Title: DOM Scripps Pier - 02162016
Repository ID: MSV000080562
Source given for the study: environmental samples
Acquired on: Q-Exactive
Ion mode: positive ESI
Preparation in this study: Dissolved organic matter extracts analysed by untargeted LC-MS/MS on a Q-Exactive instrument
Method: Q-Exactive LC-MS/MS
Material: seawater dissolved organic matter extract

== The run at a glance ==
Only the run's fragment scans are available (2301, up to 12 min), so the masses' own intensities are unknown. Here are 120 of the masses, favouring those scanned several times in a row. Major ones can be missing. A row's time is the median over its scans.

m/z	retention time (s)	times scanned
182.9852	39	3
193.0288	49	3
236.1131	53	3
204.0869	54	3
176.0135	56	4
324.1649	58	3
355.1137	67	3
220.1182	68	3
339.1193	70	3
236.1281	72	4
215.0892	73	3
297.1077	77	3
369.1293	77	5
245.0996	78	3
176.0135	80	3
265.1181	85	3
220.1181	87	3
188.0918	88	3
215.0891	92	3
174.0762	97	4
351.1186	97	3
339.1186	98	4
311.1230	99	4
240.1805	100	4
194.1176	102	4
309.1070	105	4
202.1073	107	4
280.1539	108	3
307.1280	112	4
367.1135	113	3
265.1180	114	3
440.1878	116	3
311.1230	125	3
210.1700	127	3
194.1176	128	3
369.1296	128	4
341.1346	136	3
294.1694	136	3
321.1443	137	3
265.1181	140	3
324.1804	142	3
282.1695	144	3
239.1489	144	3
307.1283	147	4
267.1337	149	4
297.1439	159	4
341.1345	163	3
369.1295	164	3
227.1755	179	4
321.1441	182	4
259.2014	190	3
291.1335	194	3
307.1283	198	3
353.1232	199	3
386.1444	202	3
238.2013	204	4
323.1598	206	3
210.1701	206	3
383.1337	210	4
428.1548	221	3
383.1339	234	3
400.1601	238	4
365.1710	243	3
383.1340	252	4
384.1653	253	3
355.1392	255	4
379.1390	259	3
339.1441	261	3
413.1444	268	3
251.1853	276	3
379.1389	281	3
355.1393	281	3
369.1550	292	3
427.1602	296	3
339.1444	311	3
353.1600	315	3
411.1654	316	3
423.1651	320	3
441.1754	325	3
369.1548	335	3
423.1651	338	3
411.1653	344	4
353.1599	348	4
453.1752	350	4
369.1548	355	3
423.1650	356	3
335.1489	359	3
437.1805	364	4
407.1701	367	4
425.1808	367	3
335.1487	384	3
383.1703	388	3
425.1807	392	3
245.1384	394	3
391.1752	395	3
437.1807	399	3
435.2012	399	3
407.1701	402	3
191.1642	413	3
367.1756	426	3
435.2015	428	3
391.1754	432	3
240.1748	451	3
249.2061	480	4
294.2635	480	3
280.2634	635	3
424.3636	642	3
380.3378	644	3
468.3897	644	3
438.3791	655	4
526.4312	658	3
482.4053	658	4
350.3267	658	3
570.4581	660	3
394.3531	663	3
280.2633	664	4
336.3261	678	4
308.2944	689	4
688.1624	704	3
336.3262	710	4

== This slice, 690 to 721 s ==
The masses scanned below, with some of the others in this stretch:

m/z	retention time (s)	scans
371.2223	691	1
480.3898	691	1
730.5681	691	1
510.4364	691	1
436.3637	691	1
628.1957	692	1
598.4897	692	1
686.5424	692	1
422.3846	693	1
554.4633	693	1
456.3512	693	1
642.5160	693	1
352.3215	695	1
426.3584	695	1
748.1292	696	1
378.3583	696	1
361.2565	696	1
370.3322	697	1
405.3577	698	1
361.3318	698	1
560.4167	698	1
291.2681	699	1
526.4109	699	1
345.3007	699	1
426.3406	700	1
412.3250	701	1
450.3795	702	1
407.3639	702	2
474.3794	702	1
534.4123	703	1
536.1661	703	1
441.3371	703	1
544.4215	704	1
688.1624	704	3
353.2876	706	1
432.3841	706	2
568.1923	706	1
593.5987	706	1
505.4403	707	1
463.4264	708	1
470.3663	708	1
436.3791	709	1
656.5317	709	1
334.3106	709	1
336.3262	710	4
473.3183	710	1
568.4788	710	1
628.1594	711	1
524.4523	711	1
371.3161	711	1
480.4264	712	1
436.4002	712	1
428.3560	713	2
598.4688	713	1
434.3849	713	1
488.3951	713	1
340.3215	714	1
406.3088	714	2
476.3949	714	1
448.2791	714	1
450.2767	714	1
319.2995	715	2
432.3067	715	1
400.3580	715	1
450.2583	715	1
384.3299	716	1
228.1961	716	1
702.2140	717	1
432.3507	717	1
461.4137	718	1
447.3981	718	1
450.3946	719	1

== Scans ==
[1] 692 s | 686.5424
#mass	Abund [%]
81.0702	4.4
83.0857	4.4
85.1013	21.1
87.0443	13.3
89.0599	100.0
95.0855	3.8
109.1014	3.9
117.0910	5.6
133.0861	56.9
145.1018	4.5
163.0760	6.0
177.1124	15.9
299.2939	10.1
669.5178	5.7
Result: [M+NH4]+ of C35H72O11; a weak lead is CCCCCCCCCCCCCCCOCCOCCOCCOCCOCCOCCOCCOCCOCCOCCO or something close to it.
Peak assignments: 669.5178 C35H73O11+ loss of NH3; 299.2939 C19H39O2+; 177.1124 C8H17O4+; 163.0760 C10H11O2+; 145.1018 C11H13+; 133.0861 C6H13O3+; 117.0910 C6H13O2+; 89.0599 C4H9O2+; 87.0443 C4H7O2+; 85.1013 C6H13+; 83.0857 C6H11+; 81.0702 C6H9+

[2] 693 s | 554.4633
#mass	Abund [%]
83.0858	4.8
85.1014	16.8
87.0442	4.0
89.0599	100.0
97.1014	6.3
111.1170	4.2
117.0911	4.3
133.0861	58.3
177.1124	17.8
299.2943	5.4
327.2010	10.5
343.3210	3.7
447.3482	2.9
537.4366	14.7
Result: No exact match. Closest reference: Polidocanol, CCCCCCCCCCCCOCCOCCOCCOCCOCCOCCOCCOCCOCCO ([M+NH4]+ 600.4681), shifted by -46.0055 (-CH2O2). That gives C29H60O8 ([M+NH4]+). The scaffold is a hypothesis.
Peak assignments: 537.4366 C29H61O8+ loss of NH3; 327.2010 C14H31O8+; 117.0911 C6H13O2+; 111.1170 C8H15+; 97.1014 C7H13+; 87.0442 C4H7O2+; 85.1014 C6H13+; 83.0858 C6H11+

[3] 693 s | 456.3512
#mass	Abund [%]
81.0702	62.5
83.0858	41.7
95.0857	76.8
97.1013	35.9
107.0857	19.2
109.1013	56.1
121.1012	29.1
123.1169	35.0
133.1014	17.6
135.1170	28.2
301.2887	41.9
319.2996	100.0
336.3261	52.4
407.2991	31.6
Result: Best ion formula, uncertain: C26H50NO3S+.
Peak assignments: 407.2991 C25H43O2S+; 336.3261 C22H42NO+; 319.2996 C22H39O+; 301.2887 C22H37+; 135.1170 C10H15+; 133.1014 C10H13+; 123.1169 C9H15+; 121.1012 C9H13+; 109.1013 C8H13+; 107.0857 C8H11+; 97.1013 C7H13+; 95.0857 C7H11+; 83.0858 C6H11+; 81.0702 C6H9+

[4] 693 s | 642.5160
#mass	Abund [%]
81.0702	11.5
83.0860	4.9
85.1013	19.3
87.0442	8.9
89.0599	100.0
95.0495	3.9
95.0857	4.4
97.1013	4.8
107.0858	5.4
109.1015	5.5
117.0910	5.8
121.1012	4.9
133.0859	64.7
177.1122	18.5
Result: Likely formula C33H68O10 ([M+NH4]+, ion C33H72NO10+).
Peak assignments: 177.1122 C8H17O4+; 133.0859 C6H13O3+; 121.1012 C9H13+; 117.0910 C6H13O2+; 109.1015 C8H13+; 107.0858 C8H11+; 97.1013 C7H13+; 95.0857 C7H11+; 89.0599 C4H9O2+; 87.0442 C4H7O2+; 85.1013 C6H13+; 83.0860 C6H11+; 81.0702 C6H9+
Ranked candidates for C33H68O10 [M+NH4]+: CCCCCCCCCCCCCCCOCCOCCOCCOCCOCCOCCOCCOCCOCCO: 51%; none of these: 49%

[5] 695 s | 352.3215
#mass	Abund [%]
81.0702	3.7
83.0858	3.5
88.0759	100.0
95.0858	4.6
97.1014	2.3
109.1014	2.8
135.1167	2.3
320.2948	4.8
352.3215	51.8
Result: Likely formula C22H41NO2 ([M+H]+, ion C22H42NO2+).
Peak assignments: 352.3215 C22H42NO2+ (precursor); 320.2948 C21H38NO+ loss of CH4O; 95.0858 C7H11+; 88.0759 C4H10NO+
Ranked candidates for C22H41NO2 [M+H]+: 1-morpholin-4-yloctadec-9-en-1-one, CCCCCCCCC=CCCCCCCCC(=O)N1CCOCC1: 45%; none of these: 55%

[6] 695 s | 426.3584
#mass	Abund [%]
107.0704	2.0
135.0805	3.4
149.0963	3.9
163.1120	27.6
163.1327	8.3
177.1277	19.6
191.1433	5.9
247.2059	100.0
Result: Best ion formula, uncertain: C25H48NO4+. A better scan would help confirm this. Much of the strong signal is not assigned to this ion.

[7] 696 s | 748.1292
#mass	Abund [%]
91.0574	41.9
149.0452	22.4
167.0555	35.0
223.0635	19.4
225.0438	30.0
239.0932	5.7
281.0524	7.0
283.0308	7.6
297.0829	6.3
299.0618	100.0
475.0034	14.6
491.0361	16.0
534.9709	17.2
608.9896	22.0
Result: Likely siloxane background ion.

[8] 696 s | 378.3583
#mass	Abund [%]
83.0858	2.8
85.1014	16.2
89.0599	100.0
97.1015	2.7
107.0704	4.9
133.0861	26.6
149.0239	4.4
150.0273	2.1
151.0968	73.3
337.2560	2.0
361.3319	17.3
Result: [M+NH4]+ of C21H44O4; a weak lead is 2-[2-(2-pentadecoxyethoxy)ethoxy]ethanol, CCCCCCCCCCCCCCCOCCOCCOCCO or something close to it. Likely class: Organooxygen compounds.
Peak assignments: 361.3319 C21H45O4+ loss of NH3; 151.0968 C6H15O4+; 107.0704 C4H11O3+; 85.1014 C6H13+

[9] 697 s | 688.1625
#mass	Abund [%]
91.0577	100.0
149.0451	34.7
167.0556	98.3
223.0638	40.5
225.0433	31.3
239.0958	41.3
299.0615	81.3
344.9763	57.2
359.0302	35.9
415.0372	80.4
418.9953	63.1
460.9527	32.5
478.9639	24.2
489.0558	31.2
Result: Likely siloxane background ion.

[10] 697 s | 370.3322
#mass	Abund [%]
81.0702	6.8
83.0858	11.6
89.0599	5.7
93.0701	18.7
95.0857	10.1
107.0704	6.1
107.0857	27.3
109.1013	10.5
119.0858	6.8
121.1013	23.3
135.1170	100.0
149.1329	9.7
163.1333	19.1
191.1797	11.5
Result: Best ion formula, uncertain: C22H44NO3+.
Peak assignments: 191.1797 C14H23+; 163.1333 C8H19O3+; 149.1329 C11H17+; 135.1170 C10H15+; 121.1013 C9H13+; 119.0858 C9H11+; 109.1013 C8H13+; 107.0857 C8H11+; 107.0704 C4H11O3+; 95.0857 C7H11+; 93.0701 C7H9+; 83.0858 C6H11+; 81.0702 C6H9+

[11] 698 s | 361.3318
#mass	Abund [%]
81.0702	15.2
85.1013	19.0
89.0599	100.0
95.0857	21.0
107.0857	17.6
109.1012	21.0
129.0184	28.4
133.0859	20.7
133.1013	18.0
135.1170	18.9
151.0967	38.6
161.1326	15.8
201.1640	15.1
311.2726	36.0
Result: Elutes with scan 8, and the two masses fit one molecule, C21H44O4, as [M+NH4]+ there and [M+H]+ here. The ion is then C21H45O4+.
Peak assignments: 161.1326 C12H17+; 151.0967 C6H15O4+; 135.1170 C10H15+; 133.1013 C10H13+; 109.1012 C8H13+; 107.0857 C8H11+; 95.0857 C7H11+; 85.1013 C6H13+; 81.0702 C6H9+
Ranked candidates for C21H44O4 [M+H]+: 2-[2-(2-pentadecoxyethoxy)ethoxy]ethanol, CCCCCCCCCCCCCCCOCCOCCOCCO: 27%; none of these: 73%

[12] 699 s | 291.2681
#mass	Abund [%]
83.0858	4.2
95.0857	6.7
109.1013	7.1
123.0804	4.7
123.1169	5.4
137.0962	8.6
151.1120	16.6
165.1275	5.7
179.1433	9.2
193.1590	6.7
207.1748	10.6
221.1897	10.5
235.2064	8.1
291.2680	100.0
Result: The ion is C20H35O+.
Peak assignments: 291.2680 C20H35O+ (precursor); 235.2064 C16H27O+ loss of C4H8; 221.1897 C15H25O+ loss of C5H10; 207.1748 C14H23O+ loss of C6H12; 193.1590 C13H21O+ loss of C7H14; 179.1433 C12H19O+; 165.1275 C11H17O+; 151.1120 C10H15O+; 137.0962 C9H13O+; 123.1169 C9H15+; 123.0804 C8H11O+; 109.1013 C8H13+; 95.0857 C7H11+; 83.0858 C6H11+

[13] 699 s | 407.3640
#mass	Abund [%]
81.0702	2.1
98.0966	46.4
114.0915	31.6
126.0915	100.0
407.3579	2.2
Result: The ion is C25H47N2O2+.
Peak assignments: 126.0915 C7H12NO+; 114.0915 C6H12NO+; 98.0966 C6H12N+

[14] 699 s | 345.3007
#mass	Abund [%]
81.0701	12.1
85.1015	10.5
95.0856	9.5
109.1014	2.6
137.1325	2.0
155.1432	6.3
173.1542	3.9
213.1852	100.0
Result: Likely formula C20H40O4 ([M+H]+, ion C20H41O4+). Likely class: Fatty Acyls.
Peak assignments: 213.1852 C13H25O2+; 155.1432 C10H19O+; 95.0856 C7H11+; 85.1015 C6H13+; 81.0701 C6H9+

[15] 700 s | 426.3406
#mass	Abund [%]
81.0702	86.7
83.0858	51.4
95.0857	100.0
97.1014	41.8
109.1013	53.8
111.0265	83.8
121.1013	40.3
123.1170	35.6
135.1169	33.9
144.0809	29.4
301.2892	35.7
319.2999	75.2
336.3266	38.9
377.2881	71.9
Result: C25H48NO2S+ fits the precursor's mass; [M+H]+ of C25H47NO2S. Structure not assigned.
Peak assignments: 377.2881 C24H41OS+; 336.3266 C22H42NO+ loss of C3H6OS; 319.2999 C22H39O+; 301.2892 C22H37+; 144.0809 C10H10N+; 135.1169 C10H15+; 123.1170 C9H15+; 121.1013 C9H13+; 111.0265 C6H7S+; 109.1013 C8H13+; 97.1014 C7H13+; 95.0857 C7H11+; 83.0858 C6H11+; 81.0702 C6H9+

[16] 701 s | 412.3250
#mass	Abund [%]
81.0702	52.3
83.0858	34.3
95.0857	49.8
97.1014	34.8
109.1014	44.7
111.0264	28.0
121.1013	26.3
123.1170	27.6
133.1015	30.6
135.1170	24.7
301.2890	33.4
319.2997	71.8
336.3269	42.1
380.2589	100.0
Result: Low-mass fragments fit 135.1170 C10H15+, 133.1015 C10H13+, 123.1170 C9H15+, 121.1013 C9H13+, 109.1014 C8H13+, 97.1014 C7H13+, 95.0857 C7H11+, 83.0858 C6H11+, 81.0702 C6H9+.

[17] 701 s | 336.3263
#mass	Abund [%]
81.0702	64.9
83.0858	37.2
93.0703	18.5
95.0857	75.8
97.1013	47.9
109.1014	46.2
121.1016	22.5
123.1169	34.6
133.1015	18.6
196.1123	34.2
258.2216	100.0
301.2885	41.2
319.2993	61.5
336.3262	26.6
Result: The ion is C22H42NO+.
Peak assignments: 336.3262 C22H42NO+ (precursor); 319.2993 C22H39O+ loss of NH3; 301.2885 C22H37+ loss of H2O + NH3; 133.1015 C10H13+; 123.1169 C9H15+; 121.1016 C9H13+; 109.1014 C8H13+; 97.1013 C7H13+; 95.0857 C7H11+; 93.0703 C7H9+; 83.0858 C6H11+; 81.0702 C6H9+

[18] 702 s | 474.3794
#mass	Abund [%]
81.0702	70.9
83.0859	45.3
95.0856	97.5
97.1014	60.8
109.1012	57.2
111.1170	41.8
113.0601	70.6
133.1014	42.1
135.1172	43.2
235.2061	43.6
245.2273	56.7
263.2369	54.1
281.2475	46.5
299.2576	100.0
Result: Likely formula C26H48O6 ([M+NH4]+, ion C26H52NO6+). A better scan would help confirm this.
Peak assignments: 299.2576 C18H35O3+; 281.2475 C18H33O2+; 245.2273 C18H29+; 235.2061 C16H27O+; 135.1172 C10H15+; 133.1014 C10H13+; 113.0601 C6H9O2+; 111.1170 C8H15+; 109.1012 C8H13+; 97.1014 C7H13+; 95.0856 C7H11+; 83.0859 C6H11+; 81.0702 C6H9+

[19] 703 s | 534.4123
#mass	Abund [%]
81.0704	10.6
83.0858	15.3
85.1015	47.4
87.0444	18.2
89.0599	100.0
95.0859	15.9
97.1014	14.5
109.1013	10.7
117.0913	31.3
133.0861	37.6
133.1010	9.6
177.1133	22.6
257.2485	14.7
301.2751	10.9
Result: Low-mass fragments fit 133.1010 C10H13+, 133.0861 C6H13O3+, 117.0913 C6H13O2+, 109.1013 C8H13+, 97.1014 C7H13+, 95.0859 C7H11+, 89.0599 C4H9O2+, 87.0444 C4H7O2+, 85.1015 C6H13+, 83.0858 C6H11+, 81.0704 C6H9+.

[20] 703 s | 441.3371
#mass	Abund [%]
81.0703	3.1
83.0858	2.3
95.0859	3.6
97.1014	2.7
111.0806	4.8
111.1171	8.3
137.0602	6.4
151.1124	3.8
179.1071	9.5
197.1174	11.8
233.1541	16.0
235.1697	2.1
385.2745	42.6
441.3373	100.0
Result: Best ion formula, uncertain: C29H45O3+. Likely class: Prenol lipids.
Peak assignments: 441.3373 C29H45O3+ (precursor); 385.2745 C25H37O3+ loss of C4H8; 235.1697 C15H23O2+; 233.1541 C15H21O2+; 197.1174 C11H17O3+; 179.1071 C11H15O2+; 151.1124 C10H15O+; 137.0602 C8H9O2+; 111.1171 C8H15+; 111.0806 C7H11O+; 97.1014 C7H13+; 95.0859 C7H11+; 83.0858 C6H11+; 81.0703 C6H9+

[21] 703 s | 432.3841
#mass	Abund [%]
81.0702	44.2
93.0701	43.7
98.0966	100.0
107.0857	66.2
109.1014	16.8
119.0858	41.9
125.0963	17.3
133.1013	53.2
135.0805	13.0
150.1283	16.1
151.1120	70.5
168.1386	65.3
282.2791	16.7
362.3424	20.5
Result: Likely formula C28H49NO2 ([M+H]+, ion C28H50NO2+).
Peak assignments: 362.3424 C24H44NO+ loss of C4H6O; 282.2791 C18H36NO+; 168.1386 C10H18NO+; 151.1120 C10H15O+; 150.1283 C10H16N+; 135.0805 C9H11O+; 133.1013 C10H13+; 125.0963 C8H13O+; 119.0858 C9H11+; 109.1014 C8H13+; 107.0857 C8H11+; 98.0966 C6H12N+; 93.0701 C7H9+; 81.0702 C6H9+

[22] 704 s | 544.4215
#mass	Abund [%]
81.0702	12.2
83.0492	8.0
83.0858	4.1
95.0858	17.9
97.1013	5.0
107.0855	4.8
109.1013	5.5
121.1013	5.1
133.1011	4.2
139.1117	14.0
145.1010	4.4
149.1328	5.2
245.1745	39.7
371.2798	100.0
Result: Best ion formula, uncertain: C30H58NO7+.
Peak assignments: 371.2798 C21H39O5+; 245.1745 C13H25O4+; 149.1328 C11H17+; 145.1010 C11H13+; 139.1117 C9H15O+; 133.1011 C10H13+; 121.1013 C9H13+; 109.1013 C8H13+; 107.0855 C8H11+; 97.1013 C7H13+; 95.0858 C7H11+; 83.0858 C6H11+; 83.0492 C5H7O+; 81.0702 C6H9+

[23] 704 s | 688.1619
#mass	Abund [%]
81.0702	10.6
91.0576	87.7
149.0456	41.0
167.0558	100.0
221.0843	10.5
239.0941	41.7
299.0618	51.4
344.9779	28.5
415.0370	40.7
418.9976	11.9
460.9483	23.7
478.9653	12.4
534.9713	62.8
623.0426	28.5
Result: Likely siloxane background ion.

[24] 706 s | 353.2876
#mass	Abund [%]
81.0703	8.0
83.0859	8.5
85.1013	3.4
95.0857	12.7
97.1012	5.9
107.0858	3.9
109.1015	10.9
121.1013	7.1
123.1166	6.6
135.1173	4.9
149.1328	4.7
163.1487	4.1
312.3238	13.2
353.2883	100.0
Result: Low-mass fragments fit 163.1487 C12H19+, 149.1328 C11H17+, 135.1173 C10H15+, 123.1166 C9H15+, 121.1013 C9H13+, 109.1015 C8H13+, 107.0858 C8H11+, 97.1012 C7H13+, 95.0857 C7H11+, 85.1013 C6H13+, 83.0859 C6H11+, 81.0703 C6H9+.

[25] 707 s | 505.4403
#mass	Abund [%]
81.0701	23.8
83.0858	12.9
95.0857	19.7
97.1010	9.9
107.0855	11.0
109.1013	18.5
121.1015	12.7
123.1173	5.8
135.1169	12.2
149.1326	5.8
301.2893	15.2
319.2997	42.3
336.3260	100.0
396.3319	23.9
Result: Low-mass fragments fit 149.1326 C11H17+, 135.1169 C10H15+, 123.1173 C9H15+, 121.1015 C9H13+, 109.1013 C8H13+, 107.0855 C8H11+, 97.1010 C7H13+, 95.0857 C7H11+, 83.0858 C6H11+, 81.0701 C6H9+.

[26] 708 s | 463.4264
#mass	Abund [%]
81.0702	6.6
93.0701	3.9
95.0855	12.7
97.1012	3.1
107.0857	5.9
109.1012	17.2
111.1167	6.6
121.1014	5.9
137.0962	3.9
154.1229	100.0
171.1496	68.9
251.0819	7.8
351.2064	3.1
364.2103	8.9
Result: The ion is C29H55N2O2+.
Peak assignments: 171.1496 C9H19N2O+; 154.1229 C9H16NO+; 121.1014 C9H13+; 111.1167 C8H15+; 109.1012 C8H13+; 107.0857 C8H11+; 95.0855 C7H11+; 81.0702 C6H9+

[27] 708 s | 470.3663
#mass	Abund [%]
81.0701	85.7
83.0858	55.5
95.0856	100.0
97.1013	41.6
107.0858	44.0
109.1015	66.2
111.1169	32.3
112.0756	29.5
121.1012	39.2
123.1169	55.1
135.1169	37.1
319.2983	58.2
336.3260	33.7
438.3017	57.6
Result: Candidate ion formulas, none certain: C27H52NO3S+, score 0.76. If right, neutral C27H51NO3S, [M+H]+. Assuming C27H52NO3S+: assigned product ions: 336.3260 C22H42NO+, 135.1169 C10H15+, 123.1169 C9H15+, 121.1012 C9H13+, 112.0756 C6H10NO+, 111.1169 C8H15+, 109.1015 C8H13+, 107.0858 C8H11+, 97.1013 C7H13+, 95.0856 C7H11+, 83.0858 C6H11+, 81.0701 C6H9+.

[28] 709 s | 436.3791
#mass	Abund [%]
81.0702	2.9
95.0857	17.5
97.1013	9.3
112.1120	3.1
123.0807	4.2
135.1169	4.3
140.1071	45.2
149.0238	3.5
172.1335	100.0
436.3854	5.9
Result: Likely formula C27H49NO3 ([M+H]+, ion C27H50NO3+).
Peak assignments: 172.1335 C9H18NO2+; 140.1071 C8H14NO+; 135.1169 C10H15+; 123.0807 C8H11O+; 97.1013 C7H13+; 95.0857 C7H11+

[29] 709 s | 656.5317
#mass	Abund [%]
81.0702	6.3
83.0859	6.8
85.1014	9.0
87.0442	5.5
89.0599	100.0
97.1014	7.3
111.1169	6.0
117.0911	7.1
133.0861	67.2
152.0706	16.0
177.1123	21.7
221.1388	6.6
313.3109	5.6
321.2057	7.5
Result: [M+NH4]+ of C34H70O10; a weak lead is CCCCCCCCCCCCCCCCOCCOCCOCCOCCOCCOCCOCCOCCOCCO or something close to it. Likely class: Organooxygen compounds.
Peak assignments: 321.2057 C19H29O4+; 313.3109 C20H41O2+; 152.0706 C8H10NO2+; 117.0911 C6H13O2+; 111.1169 C8H15+; 97.1014 C7H13+; 87.0442 C4H7O2+; 85.1014 C6H13+; 83.0859 C6H11+; 81.0702 C6H9+

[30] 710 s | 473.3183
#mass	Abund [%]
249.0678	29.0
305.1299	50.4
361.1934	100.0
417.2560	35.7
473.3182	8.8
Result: Likely formula C29H45O3P ([M+H]+, ion C29H46O3P+). Likely class: Benzene and substituted derivatives.
Peak assignments: 473.3182 C29H46O3P+ (precursor); 417.2560 C25H38O3P+ loss of C4H8; 361.1934 C21H30O3P+; 305.1299 C17H22O3P+; 249.0678 C13H14O3P+
Ranked candidates for C29H45O3P [M+H]+: CC(C)(C)c1ccc(OP(C)(=O)Oc2ccc(C(C)(C)C)cc2C(C)(C)C)c(C(C)(C)C)c1: 25%; bis(2,4-ditert-butylphenyl) methyl phosphite, COP(Oc1ccc(C(C)(C)C)cc1C(C)(C)C)Oc1ccc(C(C)(C)C)cc1C(C)(C)C: 14%; Cc1cc(C(C)(C)C)c(OP(O)Oc2ccc(C(C)(C)C)cc2C(C)(C)C)c(C(C)(C)C)c1: 11%; none of these: 50%

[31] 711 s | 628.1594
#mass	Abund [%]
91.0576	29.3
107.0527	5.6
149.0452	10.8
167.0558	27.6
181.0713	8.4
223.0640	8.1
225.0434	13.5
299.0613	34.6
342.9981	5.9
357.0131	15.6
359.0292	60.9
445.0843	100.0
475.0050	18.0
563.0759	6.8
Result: Likely siloxane background ion.

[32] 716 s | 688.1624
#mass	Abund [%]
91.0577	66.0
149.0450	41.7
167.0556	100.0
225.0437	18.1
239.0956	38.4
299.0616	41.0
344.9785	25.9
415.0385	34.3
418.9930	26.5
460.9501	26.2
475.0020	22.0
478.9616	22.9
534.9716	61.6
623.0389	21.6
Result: Likely siloxane background ion.

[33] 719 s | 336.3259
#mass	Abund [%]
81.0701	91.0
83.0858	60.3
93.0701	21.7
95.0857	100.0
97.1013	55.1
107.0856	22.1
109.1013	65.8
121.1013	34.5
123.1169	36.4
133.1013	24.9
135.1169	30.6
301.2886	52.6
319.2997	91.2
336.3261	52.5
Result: The ion is C22H42NO+.
Peak assignments: 336.3261 C22H42NO+ (precursor); 319.2997 C22H39O+ loss of NH3; 301.2886 C22H37+ loss of H2O + NH3; 135.1169 C10H15+; 133.1013 C10H13+; 123.1169 C9H15+; 121.1013 C9H13+; 109.1013 C8H13+; 107.0856 C8H11+; 97.1013 C7H13+; 95.0857 C7H11+; 93.0701 C7H9+; 83.0858 C6H11+; 81.0701 C6H9+

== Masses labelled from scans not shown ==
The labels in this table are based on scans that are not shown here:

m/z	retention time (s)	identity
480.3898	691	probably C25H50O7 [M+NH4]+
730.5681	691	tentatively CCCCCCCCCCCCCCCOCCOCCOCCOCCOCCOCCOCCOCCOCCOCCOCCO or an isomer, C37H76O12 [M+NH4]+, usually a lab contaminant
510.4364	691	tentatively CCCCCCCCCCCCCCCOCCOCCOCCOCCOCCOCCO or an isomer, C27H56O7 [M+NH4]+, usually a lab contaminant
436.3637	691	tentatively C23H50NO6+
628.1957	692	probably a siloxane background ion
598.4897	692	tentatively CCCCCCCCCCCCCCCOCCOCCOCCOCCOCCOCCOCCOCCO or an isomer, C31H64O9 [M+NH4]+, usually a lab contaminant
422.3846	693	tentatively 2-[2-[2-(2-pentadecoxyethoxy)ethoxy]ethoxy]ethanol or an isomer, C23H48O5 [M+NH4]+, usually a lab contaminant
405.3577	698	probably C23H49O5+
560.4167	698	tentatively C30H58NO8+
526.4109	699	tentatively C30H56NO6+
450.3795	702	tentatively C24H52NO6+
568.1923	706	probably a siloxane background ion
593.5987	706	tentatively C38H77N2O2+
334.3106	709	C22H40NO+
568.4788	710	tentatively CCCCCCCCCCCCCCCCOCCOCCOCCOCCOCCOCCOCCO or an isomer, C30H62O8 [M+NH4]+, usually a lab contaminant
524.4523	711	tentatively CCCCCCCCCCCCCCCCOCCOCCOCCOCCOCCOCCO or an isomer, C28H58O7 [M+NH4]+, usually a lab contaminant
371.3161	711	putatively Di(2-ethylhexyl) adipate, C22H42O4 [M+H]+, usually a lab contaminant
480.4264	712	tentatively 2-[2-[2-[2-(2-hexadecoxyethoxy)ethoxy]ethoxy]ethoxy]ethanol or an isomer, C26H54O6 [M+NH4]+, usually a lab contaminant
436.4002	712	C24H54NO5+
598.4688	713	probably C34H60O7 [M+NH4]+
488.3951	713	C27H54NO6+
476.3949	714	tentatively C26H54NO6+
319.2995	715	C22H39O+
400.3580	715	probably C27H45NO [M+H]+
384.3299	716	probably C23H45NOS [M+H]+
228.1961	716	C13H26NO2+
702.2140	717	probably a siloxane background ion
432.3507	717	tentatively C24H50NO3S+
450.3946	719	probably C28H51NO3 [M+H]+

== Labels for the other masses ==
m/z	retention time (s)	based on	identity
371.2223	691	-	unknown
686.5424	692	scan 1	tentatively CCCCCCCCCCCCCCCOCCOCCOCCOCCOCCOCCOCCOCCOCCOCCO or an isomer, C35H72O11 [M+NH4]+, usually a lab contaminant
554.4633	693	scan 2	probably C29H60O8 [M+NH4]+, in a PEG-type series, so probably a contaminant
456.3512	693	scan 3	tentatively C26H50NO3S+
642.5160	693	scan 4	probably C33H68O10 [M+NH4]+, in a PEG-type series, so probably a contaminant
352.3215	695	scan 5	probably C22H41NO2 [M+H]+
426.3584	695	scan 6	tentatively C25H48NO4+ (the spectrum may be mixed)
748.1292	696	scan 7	probably a siloxane background ion
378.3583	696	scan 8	tentatively 2-[2-(2-pentadecoxyethoxy)ethoxy]ethanol or an isomer, C21H44O4 [M+NH4]+, usually a lab contaminant
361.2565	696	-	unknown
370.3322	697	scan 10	tentatively C22H44NO3+
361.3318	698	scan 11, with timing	probably [M+H]+ of the molecule that gives 378.3583 (tentatively 2-[2-(2-pentadecoxyethoxy)ethoxy]ethanol or an isomer), usually a lab contaminant
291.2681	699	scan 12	C20H35O+
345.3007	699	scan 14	probably C20H40O4 [M+H]+
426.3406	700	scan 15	probably C25H47NO2S [M+H]+
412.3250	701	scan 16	unknown
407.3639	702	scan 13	C25H47N2O2+
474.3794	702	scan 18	probably C26H48O6 [M+NH4]+
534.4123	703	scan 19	unknown
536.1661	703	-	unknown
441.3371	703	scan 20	tentatively C29H45O3+
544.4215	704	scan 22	tentatively C30H58NO7+
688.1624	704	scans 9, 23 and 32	probably a siloxane background ion
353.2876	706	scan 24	unknown
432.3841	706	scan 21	probably C28H49NO2 [M+H]+
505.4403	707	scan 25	unknown
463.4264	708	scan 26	C29H55N2O2+
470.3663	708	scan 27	unknown
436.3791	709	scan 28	probably C27H49NO3 [M+H]+
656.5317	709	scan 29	tentatively CCCCCCCCCCCCCCCCOCCOCCOCCOCCOCCOCCOCCOCCOCCO or an isomer, C34H70O10 [M+NH4]+, usually a lab contaminant
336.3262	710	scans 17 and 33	C22H42NO+
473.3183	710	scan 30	probably C29H45O3P [M+H]+
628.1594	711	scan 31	probably a siloxane background ion
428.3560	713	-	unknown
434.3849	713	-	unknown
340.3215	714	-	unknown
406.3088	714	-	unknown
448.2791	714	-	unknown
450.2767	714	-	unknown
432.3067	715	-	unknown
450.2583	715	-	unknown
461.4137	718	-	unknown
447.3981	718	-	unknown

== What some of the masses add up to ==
- At 696 s, 2 masses probably come from one molecule, tentatively 2-[2-(2-pentadecoxyethoxy)ethoxy]ethanol or an isomer (C21H44O4), usually a lab contaminant: 378.3583 [M+NH4]+ and 361.3318 [M+H]+.